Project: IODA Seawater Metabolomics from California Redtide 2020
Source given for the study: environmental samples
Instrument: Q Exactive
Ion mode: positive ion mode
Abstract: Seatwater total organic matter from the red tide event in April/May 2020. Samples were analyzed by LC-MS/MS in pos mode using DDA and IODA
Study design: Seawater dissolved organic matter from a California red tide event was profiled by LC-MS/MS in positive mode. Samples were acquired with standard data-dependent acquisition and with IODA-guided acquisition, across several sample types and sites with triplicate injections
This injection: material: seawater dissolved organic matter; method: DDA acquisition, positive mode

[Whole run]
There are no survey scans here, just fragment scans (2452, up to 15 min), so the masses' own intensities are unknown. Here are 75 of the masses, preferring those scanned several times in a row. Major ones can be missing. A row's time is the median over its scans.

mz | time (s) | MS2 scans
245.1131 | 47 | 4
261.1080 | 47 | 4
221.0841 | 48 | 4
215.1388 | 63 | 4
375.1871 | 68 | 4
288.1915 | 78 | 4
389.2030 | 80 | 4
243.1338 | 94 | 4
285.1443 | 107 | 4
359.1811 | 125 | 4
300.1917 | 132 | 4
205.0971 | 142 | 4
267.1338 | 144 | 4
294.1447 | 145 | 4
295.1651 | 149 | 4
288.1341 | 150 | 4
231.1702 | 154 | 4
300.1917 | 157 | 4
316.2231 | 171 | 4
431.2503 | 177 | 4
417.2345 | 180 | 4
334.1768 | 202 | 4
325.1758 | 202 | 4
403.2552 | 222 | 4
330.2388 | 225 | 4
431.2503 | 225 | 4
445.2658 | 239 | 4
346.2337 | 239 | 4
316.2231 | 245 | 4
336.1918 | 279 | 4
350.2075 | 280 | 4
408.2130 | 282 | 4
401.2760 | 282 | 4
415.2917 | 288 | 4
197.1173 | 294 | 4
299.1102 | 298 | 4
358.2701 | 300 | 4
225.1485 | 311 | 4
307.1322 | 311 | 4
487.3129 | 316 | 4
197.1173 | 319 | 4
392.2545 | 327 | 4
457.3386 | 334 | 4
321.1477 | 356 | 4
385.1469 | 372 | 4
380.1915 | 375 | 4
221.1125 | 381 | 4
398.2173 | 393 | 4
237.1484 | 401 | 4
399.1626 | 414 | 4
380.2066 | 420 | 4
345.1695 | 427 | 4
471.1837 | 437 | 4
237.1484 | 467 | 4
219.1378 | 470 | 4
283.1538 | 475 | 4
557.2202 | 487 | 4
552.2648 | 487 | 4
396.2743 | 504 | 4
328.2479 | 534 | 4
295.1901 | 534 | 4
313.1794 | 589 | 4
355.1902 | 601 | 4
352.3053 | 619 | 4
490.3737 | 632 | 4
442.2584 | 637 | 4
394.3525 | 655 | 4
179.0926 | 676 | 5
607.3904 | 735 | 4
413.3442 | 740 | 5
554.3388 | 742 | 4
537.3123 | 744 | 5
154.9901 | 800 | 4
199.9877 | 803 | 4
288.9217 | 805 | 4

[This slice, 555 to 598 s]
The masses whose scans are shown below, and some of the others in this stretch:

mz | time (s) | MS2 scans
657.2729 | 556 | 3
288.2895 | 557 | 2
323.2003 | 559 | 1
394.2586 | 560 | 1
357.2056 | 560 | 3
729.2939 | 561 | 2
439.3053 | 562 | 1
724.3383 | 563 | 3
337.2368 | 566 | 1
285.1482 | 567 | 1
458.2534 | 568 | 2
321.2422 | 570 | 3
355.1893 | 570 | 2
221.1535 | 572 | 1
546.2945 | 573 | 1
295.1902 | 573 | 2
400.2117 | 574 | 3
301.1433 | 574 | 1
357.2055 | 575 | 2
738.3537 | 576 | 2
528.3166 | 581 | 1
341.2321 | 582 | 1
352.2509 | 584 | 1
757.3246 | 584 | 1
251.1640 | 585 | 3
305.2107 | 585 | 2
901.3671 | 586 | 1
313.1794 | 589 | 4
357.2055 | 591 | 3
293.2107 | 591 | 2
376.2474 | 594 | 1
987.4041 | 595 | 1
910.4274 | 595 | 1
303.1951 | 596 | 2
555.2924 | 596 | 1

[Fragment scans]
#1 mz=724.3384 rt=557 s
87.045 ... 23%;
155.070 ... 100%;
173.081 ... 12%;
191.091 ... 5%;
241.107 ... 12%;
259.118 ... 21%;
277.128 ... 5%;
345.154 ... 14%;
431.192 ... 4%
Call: C32H54NO17+; most likely C32H50O17 as [M+NH4]+. No structure assigned. (p = 1.00). Class: Carboxylic acids and derivatives.
Peak assignments:
  m/z 87.045 C4H7O2+
  m/z 155.070 C8H11O3+
  m/z 173.081 C8H13O4+
  m/z 191.091 C8H15O5+
  m/z 241.107 C12H17O5+
  m/z 259.118 C12H19O6+
  m/z 277.128 C12H21O7+
  m/z 345.154 C16H25O8+
  m/z 431.192 C20H31O10+
Ranked candidates for C32H50O17 [M+NH4]+:
  CC(O)CC(=O)OC(C)CC(=O)OC(C)CC(=O)OC(C)CC(=O)OC(C)CC(=O)OC(C)CC(=O)OC(C)CC(=O)OC(C)CC(=O)O (in silico) 0.24
  not listed 0.76

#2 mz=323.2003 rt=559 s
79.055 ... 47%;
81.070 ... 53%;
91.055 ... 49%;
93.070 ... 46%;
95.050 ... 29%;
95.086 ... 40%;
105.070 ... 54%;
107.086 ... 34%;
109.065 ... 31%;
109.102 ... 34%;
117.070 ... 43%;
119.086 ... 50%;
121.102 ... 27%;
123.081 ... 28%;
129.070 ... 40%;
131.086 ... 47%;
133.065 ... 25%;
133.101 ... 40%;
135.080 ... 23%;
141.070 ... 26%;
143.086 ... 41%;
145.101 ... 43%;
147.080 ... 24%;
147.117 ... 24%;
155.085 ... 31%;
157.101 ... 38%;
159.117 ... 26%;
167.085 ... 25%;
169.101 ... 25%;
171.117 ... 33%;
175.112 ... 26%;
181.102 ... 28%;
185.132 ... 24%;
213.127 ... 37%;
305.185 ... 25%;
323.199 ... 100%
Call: Ion formula C22H27O2+; adduct and structure open. (p = 0.99).
Peak assignments:
  m/z 79.055 C6H7+
  m/z 81.070 C6H9+
  m/z 91.055 C7H7+
  m/z 93.070 C7H9+
  m/z 95.050 C6H7O+
  m/z 95.086 C7H11+
  m/z 105.070 C8H9+
  m/z 107.086 C8H11+
  m/z 109.065 C7H9O+
  m/z 109.102 C8H13+
  m/z 117.070 C9H9+
  m/z 119.086 C9H11+
  m/z 121.102 C9H13+
  m/z 123.081 C8H11O+
  m/z 129.070 C10H9+
  m/z 131.086 C10H11+
  m/z 133.065 C9H9O+
  m/z 133.101 C10H13+
  m/z 135.080 C9H11O+
  m/z 141.070 C11H9+
  m/z 143.086 C11H11+
  m/z 145.101 C11H13+
  m/z 147.080 C10H11O+
  m/z 147.117 C11H15+
  m/z 155.085 C12H11+
  m/z 157.101 C12H13+
  m/z 159.117 C12H15+
  m/z 167.085 C13H11+
  m/z 169.101 C13H13+
  m/z 171.117 C13H15+
  m/z 175.112 C12H15O+
  m/z 181.102 C14H13+
  m/z 185.132 C14H17+
  m/z 213.127 C15H17O+
  m/z 323.199 C22H27O2+ precursor

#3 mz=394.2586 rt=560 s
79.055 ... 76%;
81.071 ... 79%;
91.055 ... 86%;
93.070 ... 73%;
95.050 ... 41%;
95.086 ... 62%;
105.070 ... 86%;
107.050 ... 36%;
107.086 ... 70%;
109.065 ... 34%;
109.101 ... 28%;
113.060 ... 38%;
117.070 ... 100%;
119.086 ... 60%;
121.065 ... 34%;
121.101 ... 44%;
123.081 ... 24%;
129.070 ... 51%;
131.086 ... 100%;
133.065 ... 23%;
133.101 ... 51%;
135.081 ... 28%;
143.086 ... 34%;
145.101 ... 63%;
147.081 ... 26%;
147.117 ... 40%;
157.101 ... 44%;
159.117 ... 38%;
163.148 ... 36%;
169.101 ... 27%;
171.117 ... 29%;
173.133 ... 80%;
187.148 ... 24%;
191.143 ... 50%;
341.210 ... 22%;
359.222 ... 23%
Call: C22H36NO5+; most likely C22H32O5 as [M+NH4]+. No structure assigned. (p = 0.96).
Peak assignments:
  m/z 79.055 C6H7+
  m/z 81.071 C6H9+
  m/z 91.055 C7H7+
  m/z 93.070 C7H9+
  m/z 95.050 C6H7O+
  m/z 95.086 C7H11+
  m/z 105.070 C8H9+
  m/z 107.050 C7H7O+
  m/z 107.086 C8H11+
  m/z 109.065 C7H9O+
  m/z 109.101 C8H13+
  m/z 113.060 C6H9O2+
  m/z 117.070 C9H9+
  m/z 119.086 C9H11+
  m/z 121.065 C8H9O+
  m/z 121.101 C9H13+
  m/z 123.081 C8H11O+
  m/z 129.070 C10H9+
  m/z 131.086 C10H11+
  m/z 133.065 C9H9O+
  m/z 133.101 C10H13+
  m/z 135.081 C9H11O+
  m/z 143.086 C11H11+
  m/z 145.101 C11H13+
  m/z 147.081 C10H11O+
  m/z 147.117 C11H15+
  m/z 157.101 C12H13+
  m/z 159.117 C12H15+
  m/z 163.148 C12H19+
  m/z 169.101 C13H13+
  m/z 171.117 C13H15+
  m/z 173.133 C13H17+
  m/z 187.148 C14H19+
  m/z 191.143 C13H19O+
  m/z 359.222 C22H31O4+ (H2O + NH3 lost)

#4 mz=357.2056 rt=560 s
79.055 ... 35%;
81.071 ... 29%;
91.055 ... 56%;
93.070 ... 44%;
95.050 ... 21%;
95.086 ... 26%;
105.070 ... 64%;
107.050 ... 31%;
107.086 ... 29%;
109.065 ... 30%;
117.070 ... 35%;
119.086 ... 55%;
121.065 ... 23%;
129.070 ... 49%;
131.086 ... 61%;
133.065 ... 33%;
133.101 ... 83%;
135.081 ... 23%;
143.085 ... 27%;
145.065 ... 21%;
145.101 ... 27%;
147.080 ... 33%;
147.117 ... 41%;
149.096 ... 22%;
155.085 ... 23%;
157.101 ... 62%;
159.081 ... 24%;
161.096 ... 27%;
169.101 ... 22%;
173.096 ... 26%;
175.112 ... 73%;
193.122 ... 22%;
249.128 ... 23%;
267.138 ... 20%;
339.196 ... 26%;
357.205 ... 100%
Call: Ion formula C22H29O4+; adduct and structure open. (p = 1.00).
Peak assignments:
  m/z 79.055 C6H7+
  m/z 81.071 C6H9+
  m/z 91.055 C7H7+
  m/z 93.070 C7H9+
  m/z 95.050 C6H7O+
  m/z 95.086 C7H11+
  m/z 105.070 C8H9+
  m/z 107.050 C7H7O+
  m/z 107.086 C8H11+
  m/z 109.065 C7H9O+
  m/z 117.070 C9H9+
  m/z 119.086 C9H11+
  m/z 121.065 C8H9O+
  m/z 129.070 C10H9+
  m/z 131.086 C10H11+
  m/z 133.065 C9H9O+
  m/z 133.101 C10H13+
  m/z 135.081 C9H11O+
  m/z 143.085 C11H11+
  m/z 145.065 C10H9O+
  m/z 145.101 C11H13+
  m/z 147.080 C10H11O+
  m/z 147.117 C11H15+
  m/z 149.096 C10H13O+
  m/z 155.085 C12H11+
  m/z 157.101 C12H13+
  m/z 159.081 C11H11O+
  m/z 161.096 C11H13O+
  m/z 169.101 C13H13+
  m/z 173.096 C12H13O+
  m/z 175.112 C12H15O+
  m/z 193.122 C12H17O2+
  m/z 267.138 C18H19O2+ (C4H10O2 lost)
  m/z 339.196 C22H27O3+ (H2O lost)
  m/z 357.205 C22H29O4+ precursor

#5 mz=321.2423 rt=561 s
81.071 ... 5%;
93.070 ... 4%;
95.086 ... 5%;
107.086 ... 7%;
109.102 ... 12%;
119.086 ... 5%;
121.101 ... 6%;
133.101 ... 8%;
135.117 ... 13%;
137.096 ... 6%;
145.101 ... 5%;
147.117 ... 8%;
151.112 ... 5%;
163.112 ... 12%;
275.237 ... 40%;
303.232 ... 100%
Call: C20H33O3+; most likely C20H32O3 as [M+H]+. No structure assigned. (p = 0.90).
Peak assignments:
  m/z 81.071 C6H9+
  m/z 93.070 C7H9+
  m/z 95.086 C7H11+
  m/z 107.086 C8H11+
  m/z 109.102 C8H13+
  m/z 119.086 C9H11+
  m/z 121.101 C9H13+
  m/z 133.101 C10H13+
  m/z 135.117 C10H15+
  m/z 137.096 C9H13O+
  m/z 145.101 C11H13+
  m/z 147.117 C11H15+
  m/z 151.112 C10H15O+
  m/z 163.112 C11H15O+
  m/z 275.237 C19H31O+ (CH2O2 lost)
  m/z 303.232 C20H31O2+ (H2O lost)
Ranked candidates for C20H32O3 [M+H]+:
  12,15-Epoxy-13,14-dimethyloctadeca-12,14,16-trienoic acid, CC=Cc1oc(CCCCCCCCCCC(=O)O)c(C)c1C 0.37
  6-Oxocativic acid, CC1=CC(=O)C2C(C)(C)CCCC2(C)C1CCC(C)CC(=O)O 0.06
  not listed 0.57

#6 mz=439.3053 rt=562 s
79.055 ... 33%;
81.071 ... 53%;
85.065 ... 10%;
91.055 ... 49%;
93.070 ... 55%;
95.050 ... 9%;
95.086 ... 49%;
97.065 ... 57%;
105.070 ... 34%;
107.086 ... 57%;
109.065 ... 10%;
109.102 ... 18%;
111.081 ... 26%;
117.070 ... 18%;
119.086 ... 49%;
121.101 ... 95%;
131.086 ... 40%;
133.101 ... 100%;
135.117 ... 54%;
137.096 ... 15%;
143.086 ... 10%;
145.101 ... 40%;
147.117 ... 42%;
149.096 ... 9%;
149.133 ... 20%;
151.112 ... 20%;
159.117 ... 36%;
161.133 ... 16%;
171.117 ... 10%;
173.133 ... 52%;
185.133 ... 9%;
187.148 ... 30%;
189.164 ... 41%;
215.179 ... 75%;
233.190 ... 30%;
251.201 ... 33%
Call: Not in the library, but it fragments like Gymnemagenin (CC1(C)CC2C3=CCC4C5(C)CCC(O)C(C)(CO)C5CCC4(C)C3(C)CC(O)C2(CO)C(O)C1O) offset by -68.0626 = -C5H8. Formula C25H42O6, [M+H]+. The formula is firmer than the structure.
Peak assignments:
  m/z 79.055 C6H7+
  m/z 81.071 C6H9+
  m/z 91.055 C7H7+
  m/z 93.070 C7H9+
  m/z 95.086 C7H11+
  m/z 105.070 C8H9+
  m/z 107.086 C8H11+
  m/z 109.065 C7H9O+
  m/z 109.102 C8H13+
  m/z 111.081 C7H11O+
  m/z 117.070 C9H9+
  m/z 119.086 C9H11+
  m/z 121.101 C9H13+
  m/z 131.086 C10H11+
  m/z 133.101 C10H13+
  m/z 135.117 C10H15+
  m/z 137.096 C9H13O+
  m/z 143.086 C11H11+
  m/z 145.101 C11H13+
  m/z 147.117 C11H15+
  m/z 149.096 C10H13O+
  m/z 149.133 C11H17+
  m/z 159.117 C12H15+
  m/z 161.133 C12H17+
  m/z 171.117 C13H15+
  m/z 173.133 C13H17+
  m/z 185.133 C14H17+
  m/z 187.148 C14H19+
  m/z 189.164 C14H21+

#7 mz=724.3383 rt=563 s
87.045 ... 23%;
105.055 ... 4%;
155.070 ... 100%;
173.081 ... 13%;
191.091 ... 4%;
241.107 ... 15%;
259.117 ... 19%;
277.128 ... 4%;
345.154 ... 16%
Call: C32H54NO17+; most likely C32H50O17 as [M+NH4]+. No structure assigned. (p = 0.99).
Peak assignments:
  m/z 87.045 C4H7O2+
  m/z 105.055 C4H9O3+
  m/z 155.070 C8H11O3+
  m/z 173.081 C8H13O4+
  m/z 191.091 C8H15O5+
  m/z 241.107 C12H17O5+
  m/z 259.117 C12H19O6+
  m/z 277.128 C12H21O7+
  m/z 345.154 C16H25O8+
Ranked candidates for C32H50O17 [M+NH4]+:
  CC(O)CC(=O)OC(C)CC(=O)OC(C)CC(=O)OC(C)CC(=O)OC(C)CC(=O)OC(C)CC(=O)OC(C)CC(=O)OC(C)CC(=O)O (in silico) 0.24
  not listed 0.76

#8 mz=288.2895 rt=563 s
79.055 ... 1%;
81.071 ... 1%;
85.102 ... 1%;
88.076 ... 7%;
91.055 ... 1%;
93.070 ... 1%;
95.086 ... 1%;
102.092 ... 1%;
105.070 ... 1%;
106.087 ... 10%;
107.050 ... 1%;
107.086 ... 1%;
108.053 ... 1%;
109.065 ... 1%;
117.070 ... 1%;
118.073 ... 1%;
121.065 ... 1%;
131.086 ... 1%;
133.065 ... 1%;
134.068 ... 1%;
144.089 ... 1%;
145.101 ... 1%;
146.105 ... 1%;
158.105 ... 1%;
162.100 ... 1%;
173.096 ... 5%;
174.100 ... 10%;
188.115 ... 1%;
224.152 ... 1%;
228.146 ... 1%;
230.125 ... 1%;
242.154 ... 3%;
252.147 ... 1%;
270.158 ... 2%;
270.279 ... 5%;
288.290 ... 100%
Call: Ion formula C17H38NO2+; adduct and structure open. (p = 0.99).
Peak assignments:
  m/z 79.055 C6H7+
  m/z 81.071 C6H9+
  m/z 85.102 C6H13+
  m/z 93.070 C7H9+
  m/z 95.086 C7H11+
  m/z 107.086 C8H11+
  m/z 270.279 C17H36NO+ (H2O lost)
  m/z 288.290 C17H38NO2+ precursor

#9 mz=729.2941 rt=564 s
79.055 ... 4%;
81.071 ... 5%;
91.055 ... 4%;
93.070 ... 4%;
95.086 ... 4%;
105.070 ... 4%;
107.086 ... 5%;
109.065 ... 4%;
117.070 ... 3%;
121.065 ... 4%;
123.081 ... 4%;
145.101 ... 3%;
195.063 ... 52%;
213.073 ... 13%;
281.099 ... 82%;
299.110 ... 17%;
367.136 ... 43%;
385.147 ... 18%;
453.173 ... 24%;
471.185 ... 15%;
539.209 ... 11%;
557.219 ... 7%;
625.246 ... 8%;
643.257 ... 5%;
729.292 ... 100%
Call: Appears at about the same time as scan 1, and the two masses fit one molecule, C32H50O17, as [M+NH4]+ there and [M+Na]+ here. So this ion is probably C32H50NaO17+.
Peak assignments:
  m/z 79.055 C6H7+
  m/z 81.071 C6H9+
  m/z 91.055 C7H7+
  m/z 93.070 C7H9+
  m/z 95.086 C7H11+
  m/z 105.070 C8H9+
  m/z 107.086 C8H11+
  m/z 109.065 C7H9O+
  m/z 117.070 C9H9+
  m/z 121.065 C8H9O+
  m/z 123.081 C8H11O+
  m/z 145.101 C11H13+
  m/z 195.063 C8H12NaO4+
  m/z 213.073 C8H14NaO5+
  m/z 281.099 C12H18NaO6+
  m/z 299.110 C12H20NaO7+
  m/z 367.136 C16H24NaO8+
  m/z 385.147 C16H26NaO9+
  m/z 453.173 C20H30NaO10+
  m/z 471.185 C20H32NaO11+
  m/z 625.246 C28H42NaO14+
  m/z 643.257 C28H44NaO15+ (C4H6O2 lost)
  m/z 729.292 C32H50NaO17+ precursor
Ranked candidates for C32H50O17 [M+Na]+:
  CC(O)CC(=O)OC(C)CC(=O)OC(C)CC(=O)OC(C)CC(=O)OC(C)CC(=O)OC(C)CC(=O)OC(C)CC(=O)OC(C)CC(=O)O (in silico) 0.21
  CCC(O)C(=O)OC(CC)C(=O)OC(CC)C(=O)OC(CC)C(=O)OC(CC)C(=O)OC(CC)C(=O)OC(CC)C(=O)OC(CC)C(=O)O 0.07
  not listed 0.72

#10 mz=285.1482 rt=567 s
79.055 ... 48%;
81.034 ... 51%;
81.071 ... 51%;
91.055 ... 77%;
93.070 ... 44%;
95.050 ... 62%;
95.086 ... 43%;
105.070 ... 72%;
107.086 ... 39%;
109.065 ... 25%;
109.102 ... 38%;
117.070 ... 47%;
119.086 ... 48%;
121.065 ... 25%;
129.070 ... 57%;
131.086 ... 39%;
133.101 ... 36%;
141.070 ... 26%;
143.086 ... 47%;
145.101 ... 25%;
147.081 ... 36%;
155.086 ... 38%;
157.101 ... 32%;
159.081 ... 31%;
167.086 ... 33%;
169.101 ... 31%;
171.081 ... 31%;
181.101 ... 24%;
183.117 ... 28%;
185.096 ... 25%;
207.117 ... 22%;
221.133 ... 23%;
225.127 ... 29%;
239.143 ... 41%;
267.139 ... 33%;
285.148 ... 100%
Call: Ion formula C18H21O3+; adduct and structure open. (p = 1.00).
Peak assignments:
  m/z 79.055 C6H7+
  m/z 81.034 C5H5O+
  m/z 81.071 C6H9+
  m/z 91.055 C7H7+
  m/z 93.070 C7H9+
  m/z 95.050 C6H7O+
  m/z 95.086 C7H11+
  m/z 105.070 C8H9+
  m/z 107.086 C8H11+
  m/z 109.065 C7H9O+
  m/z 109.102 C8H13+
  m/z 117.070 C9H9+
  m/z 119.086 C9H11+
  m/z 121.065 C8H9O+
  m/z 129.070 C10H9+
  m/z 131.086 C10H11+
  m/z 133.101 C10H13+
  m/z 141.070 C11H9+
  m/z 143.086 C11H11+
  m/z 145.101 C11H13+
  m/z 147.081 C10H11O+
  m/z 155.086 C12H11+
  m/z 157.101 C12H13+
  m/z 159.081 C11H11O+
  m/z 167.086 C13H11+
  m/z 169.101 C13H13+
  m/z 171.081 C12H11O+
  m/z 181.101 C14H13+
  m/z 183.117 C14H15+
  m/z 185.096 C13H13O+
  m/z 207.117 C16H15+ (C2H6O3 lost)
  m/z 221.133 C17H17+ (CH2O2 + H2O lost)
  m/z 225.127 C16H17O+ (C2H4O2 lost)
  m/z 239.143 C17H19O+ (CH2O2 lost)
  m/z 267.139 C18H19O2+ (H2O lost)
  m/z 285.148 C18H21O3+ precursor

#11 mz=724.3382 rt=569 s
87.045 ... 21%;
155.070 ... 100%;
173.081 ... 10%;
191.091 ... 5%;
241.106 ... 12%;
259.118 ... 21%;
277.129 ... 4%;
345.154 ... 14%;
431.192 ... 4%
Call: C32H54NO17+; most likely C32H50O17 as [M+NH4]+. No structure assigned. (p = 0.97). Class: Carboxylic acids and derivatives.
Peak assignments:
  m/z 87.045 C4H7O2+
  m/z 155.070 C8H11O3+
  m/z 173.081 C8H13O4+
  m/z 191.091 C8H15O5+
  m/z 241.106 C12H17O5+
  m/z 259.118 C12H19O6+
  m/z 277.129 C12H21O7+
  m/z 345.154 C16H25O8+
  m/z 431.192 C20H31O10+
Ranked candidates for C32H50O17 [M+NH4]+:
  CC(O)CC(=O)OC(C)CC(=O)OC(C)CC(=O)OC(C)CC(=O)OC(C)CC(=O)OC(C)CC(=O)OC(C)CC(=O)OC(C)CC(=O)O (in silico) 0.24
  not listed 0.76

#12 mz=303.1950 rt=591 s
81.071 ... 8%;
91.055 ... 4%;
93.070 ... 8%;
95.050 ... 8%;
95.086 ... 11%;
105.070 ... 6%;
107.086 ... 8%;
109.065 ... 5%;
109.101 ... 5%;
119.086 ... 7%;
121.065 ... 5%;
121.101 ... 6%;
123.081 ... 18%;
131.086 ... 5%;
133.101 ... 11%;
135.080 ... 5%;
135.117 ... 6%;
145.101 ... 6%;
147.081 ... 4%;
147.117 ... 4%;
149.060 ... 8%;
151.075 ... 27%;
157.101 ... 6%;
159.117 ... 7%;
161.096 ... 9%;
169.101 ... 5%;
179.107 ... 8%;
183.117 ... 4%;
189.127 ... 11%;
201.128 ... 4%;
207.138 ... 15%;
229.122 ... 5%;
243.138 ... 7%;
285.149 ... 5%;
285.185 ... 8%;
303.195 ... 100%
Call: Ion formula C19H27O3+; adduct and structure open. (p = 1.00).
Peak assignments:
  m/z 81.071 C6H9+
  m/z 91.055 C7H7+
  m/z 93.070 C7H9+
  m/z 95.050 C6H7O+
  m/z 95.086 C7H11+
  m/z 105.070 C8H9+
  m/z 107.086 C8H11+
  m/z 109.065 C7H9O+
  m/z 109.101 C8H13+
  m/z 119.086 C9H11+
  m/z 121.065 C8H9O+
  m/z 121.101 C9H13+
  m/z 123.081 C8H11O+
  m/z 131.086 C10H11+
  m/z 133.101 C10H13+
  m/z 135.080 C9H11O+
  m/z 135.117 C10H15+
  m/z 145.101 C11H13+
  m/z 147.081 C10H11O+
  m/z 147.117 C11H15+
  m/z 149.060 C9H9O2+
  m/z 151.075 C9H11O2+
  m/z 157.101 C12H13+
  m/z 159.117 C12H15+
  m/z 161.096 C11H13O+
  m/z 169.101 C13H13+
  m/z 179.107 C11H15O2+
  m/z 183.117 C14H15+
  m/z 189.127 C13H17O+
  m/z 201.128 C14H17O+
  m/z 207.138 C13H19O2+ (C6H8O lost)
  m/z 229.122 C15H17O2+ (C4H10O lost)
  m/z 243.138 C16H19O2+ (C3H8O lost)
  m/z 285.185 C19H25O2+ (H2O lost)
  m/z 303.195 C19H27O3+ precursor

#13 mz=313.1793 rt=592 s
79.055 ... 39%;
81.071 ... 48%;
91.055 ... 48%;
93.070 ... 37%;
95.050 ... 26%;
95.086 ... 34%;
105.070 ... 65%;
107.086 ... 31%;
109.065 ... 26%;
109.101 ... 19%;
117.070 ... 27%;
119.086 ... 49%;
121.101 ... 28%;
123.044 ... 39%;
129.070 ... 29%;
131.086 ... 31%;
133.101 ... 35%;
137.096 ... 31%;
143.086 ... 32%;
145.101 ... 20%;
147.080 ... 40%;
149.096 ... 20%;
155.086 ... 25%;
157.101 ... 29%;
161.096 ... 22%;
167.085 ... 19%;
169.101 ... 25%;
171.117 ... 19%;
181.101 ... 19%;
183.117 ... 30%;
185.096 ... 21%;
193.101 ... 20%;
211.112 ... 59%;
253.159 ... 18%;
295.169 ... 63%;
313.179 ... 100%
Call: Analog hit: Plomestane | C#CCC12CCC(=O)C=C1CCC1C3CCC(=O)C3(C)CCC12 | [M+H]+ | delta +1.9793 | +O -CH2. Formula C20H24O3, [M+H]+. The scaffold is a hypothesis.
Peak assignments:
  m/z 79.055 C6H7+
  m/z 81.071 C6H9+
  m/z 91.055 C7H7+
  m/z 93.070 C7H9+
  m/z 95.050 C6H7O+
  m/z 95.086 C7H11+
  m/z 105.070 C8H9+
  m/z 107.086 C8H11+
  m/z 109.065 C7H9O+
  m/z 117.070 C9H9+
  m/z 119.086 C9H11+
  m/z 121.101 C9H13+
  m/z 123.044 C7H7O2+
  m/z 129.070 C10H9+
  m/z 131.086 C10H11+
  m/z 133.101 C10H13+
  m/z 143.086 C11H11+
  m/z 145.101 C11H13+
  m/z 147.080 C10H11O+
  m/z 149.096 C10H13O+
  m/z 155.086 C12H11+
  m/z 157.101 C12H13+
  m/z 161.096 C11H13O+
  m/z 169.101 C13H13+
  m/z 171.117 C13H15+
  m/z 181.101 C14H13+
  m/z 183.117 C14H15+
  m/z 185.096 C13H13O+
  m/z 253.159 C18H21O+ (C2H4O2 lost)
  m/z 295.169 C20H23O2+ (H2O lost)
  m/z 313.179 C20H25O3+ precursor

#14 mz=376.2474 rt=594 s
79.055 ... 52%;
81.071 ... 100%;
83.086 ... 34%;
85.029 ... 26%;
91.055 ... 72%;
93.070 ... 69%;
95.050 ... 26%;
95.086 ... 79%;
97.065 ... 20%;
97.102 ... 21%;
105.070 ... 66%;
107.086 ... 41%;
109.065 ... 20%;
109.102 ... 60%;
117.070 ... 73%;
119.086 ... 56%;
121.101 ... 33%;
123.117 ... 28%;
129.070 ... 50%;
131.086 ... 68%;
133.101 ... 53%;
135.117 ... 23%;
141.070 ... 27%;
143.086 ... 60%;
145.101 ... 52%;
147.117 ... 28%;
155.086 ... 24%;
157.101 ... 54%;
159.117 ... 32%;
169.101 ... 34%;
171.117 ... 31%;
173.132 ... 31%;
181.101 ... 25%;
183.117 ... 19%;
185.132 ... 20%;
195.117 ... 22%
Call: Ion formula C22H34NO4+; adduct and structure open. (p = 0.98).
Peak assignments:
  m/z 79.055 C6H7+
  m/z 81.071 C6H9+
  m/z 83.086 C6H11+
  m/z 85.029 C4H5O2+
  m/z 91.055 C7H7+
  m/z 93.070 C7H9+
  m/z 95.050 C6H7O+
  m/z 95.086 C7H11+
  m/z 97.065 C6H9O+
  m/z 97.102 C7H13+
  m/z 105.070 C8H9+
  m/z 107.086 C8H11+
  m/z 109.065 C7H9O+
  m/z 109.102 C8H13+
  m/z 117.070 C9H9+
  m/z 119.086 C9H11+
  m/z 121.101 C9H13+
  m/z 123.117 C9H15+
  m/z 129.070 C10H9+
  m/z 131.086 C10H11+
  m/z 133.101 C10H13+
  m/z 135.117 C10H15+
  m/z 141.070 C11H9+
  m/z 143.086 C11H11+
  m/z 145.101 C11H13+
  m/z 147.117 C11H15+
  m/z 155.086 C12H11+
  m/z 157.101 C12H13+
  m/z 159.117 C12H15+
  m/z 169.101 C13H13+
  m/z 171.117 C13H15+
  m/z 173.132 C13H17+
  m/z 181.101 C14H13+
  m/z 183.117 C14H15+
  m/z 185.132 C14H17+
  m/z 195.117 C15H15+

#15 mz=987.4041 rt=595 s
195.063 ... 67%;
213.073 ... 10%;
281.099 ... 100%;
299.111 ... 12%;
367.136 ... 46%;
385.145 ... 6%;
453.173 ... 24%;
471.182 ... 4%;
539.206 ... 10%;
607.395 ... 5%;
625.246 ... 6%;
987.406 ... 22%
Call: C44H68NaO23+; most likely C44H68O23 as [M+Na]+. No structure assigned. (p = 0.93).
Peak assignments:
  m/z 195.063 C8H12NaO4+
  m/z 213.073 C8H14NaO5+
  m/z 281.099 C12H18NaO6+
  m/z 299.111 C12H20NaO7+
  m/z 367.136 C16H24NaO8+
  m/z 453.173 C20H30NaO10+
  m/z 471.182 C29H27O6+
  m/z 625.246 C28H42NaO14+
  m/z 987.406 C44H68NaO23+ precursor
Ranked candidates for C44H68O23 [M+Na]+:
  CC(O)CC(=O)OC(C)CC(=O)OC(C)CC(=O)OC(C)CC(=O)OC(C)CC(=O)OC(C)CC(=O)OC(C)CC(=O)OC(C)CC(=O)OC(C)CC(=O)OC(C)CC(=O)OC(C)CC(=O)O (in silico) 0.22
  not listed 0.78

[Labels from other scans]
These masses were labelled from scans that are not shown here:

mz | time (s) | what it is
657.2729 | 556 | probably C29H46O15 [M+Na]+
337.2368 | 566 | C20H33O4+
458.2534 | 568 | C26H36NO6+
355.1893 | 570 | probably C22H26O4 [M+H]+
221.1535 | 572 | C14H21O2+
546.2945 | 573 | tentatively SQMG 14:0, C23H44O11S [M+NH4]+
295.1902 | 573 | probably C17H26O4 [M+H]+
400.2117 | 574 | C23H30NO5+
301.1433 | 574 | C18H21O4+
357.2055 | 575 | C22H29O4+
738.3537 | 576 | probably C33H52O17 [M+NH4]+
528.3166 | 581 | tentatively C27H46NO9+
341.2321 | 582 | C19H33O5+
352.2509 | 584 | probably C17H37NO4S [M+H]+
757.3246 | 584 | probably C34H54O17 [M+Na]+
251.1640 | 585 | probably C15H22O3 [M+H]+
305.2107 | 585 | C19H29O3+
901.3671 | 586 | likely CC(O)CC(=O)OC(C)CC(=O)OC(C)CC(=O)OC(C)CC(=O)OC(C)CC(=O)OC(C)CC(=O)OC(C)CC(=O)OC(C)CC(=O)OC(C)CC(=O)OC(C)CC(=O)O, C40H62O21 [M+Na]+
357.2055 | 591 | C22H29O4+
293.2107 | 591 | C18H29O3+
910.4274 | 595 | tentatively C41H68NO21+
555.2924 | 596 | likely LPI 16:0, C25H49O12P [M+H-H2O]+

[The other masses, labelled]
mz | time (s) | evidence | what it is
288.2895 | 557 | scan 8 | C17H38NO2+
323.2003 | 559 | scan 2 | C22H27O2+
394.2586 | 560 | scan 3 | probably C22H32O5 [M+NH4]+
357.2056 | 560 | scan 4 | C22H29O4+
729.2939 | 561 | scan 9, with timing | probably [M+Na]+ of the molecule that gives 724.3383 (C32H50O17)
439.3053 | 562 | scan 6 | probably C25H42O6 [M+H]+
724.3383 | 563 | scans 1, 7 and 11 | probably C32H50O17 [M+NH4]+
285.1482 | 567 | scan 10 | C18H21O3+
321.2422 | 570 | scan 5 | probably C20H32O3 [M+H]+
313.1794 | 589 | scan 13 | probably C20H24O3 [M+H]+
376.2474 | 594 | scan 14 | C22H34NO4+
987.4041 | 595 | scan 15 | probably C44H68O23 [M+Na]+
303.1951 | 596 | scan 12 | C19H27O3+

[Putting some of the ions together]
- At 563 s, 2 masses probably come from one molecule, C32H50O17: 724.3383 [M+NH4]+ and 729.2939 [M+Na]+.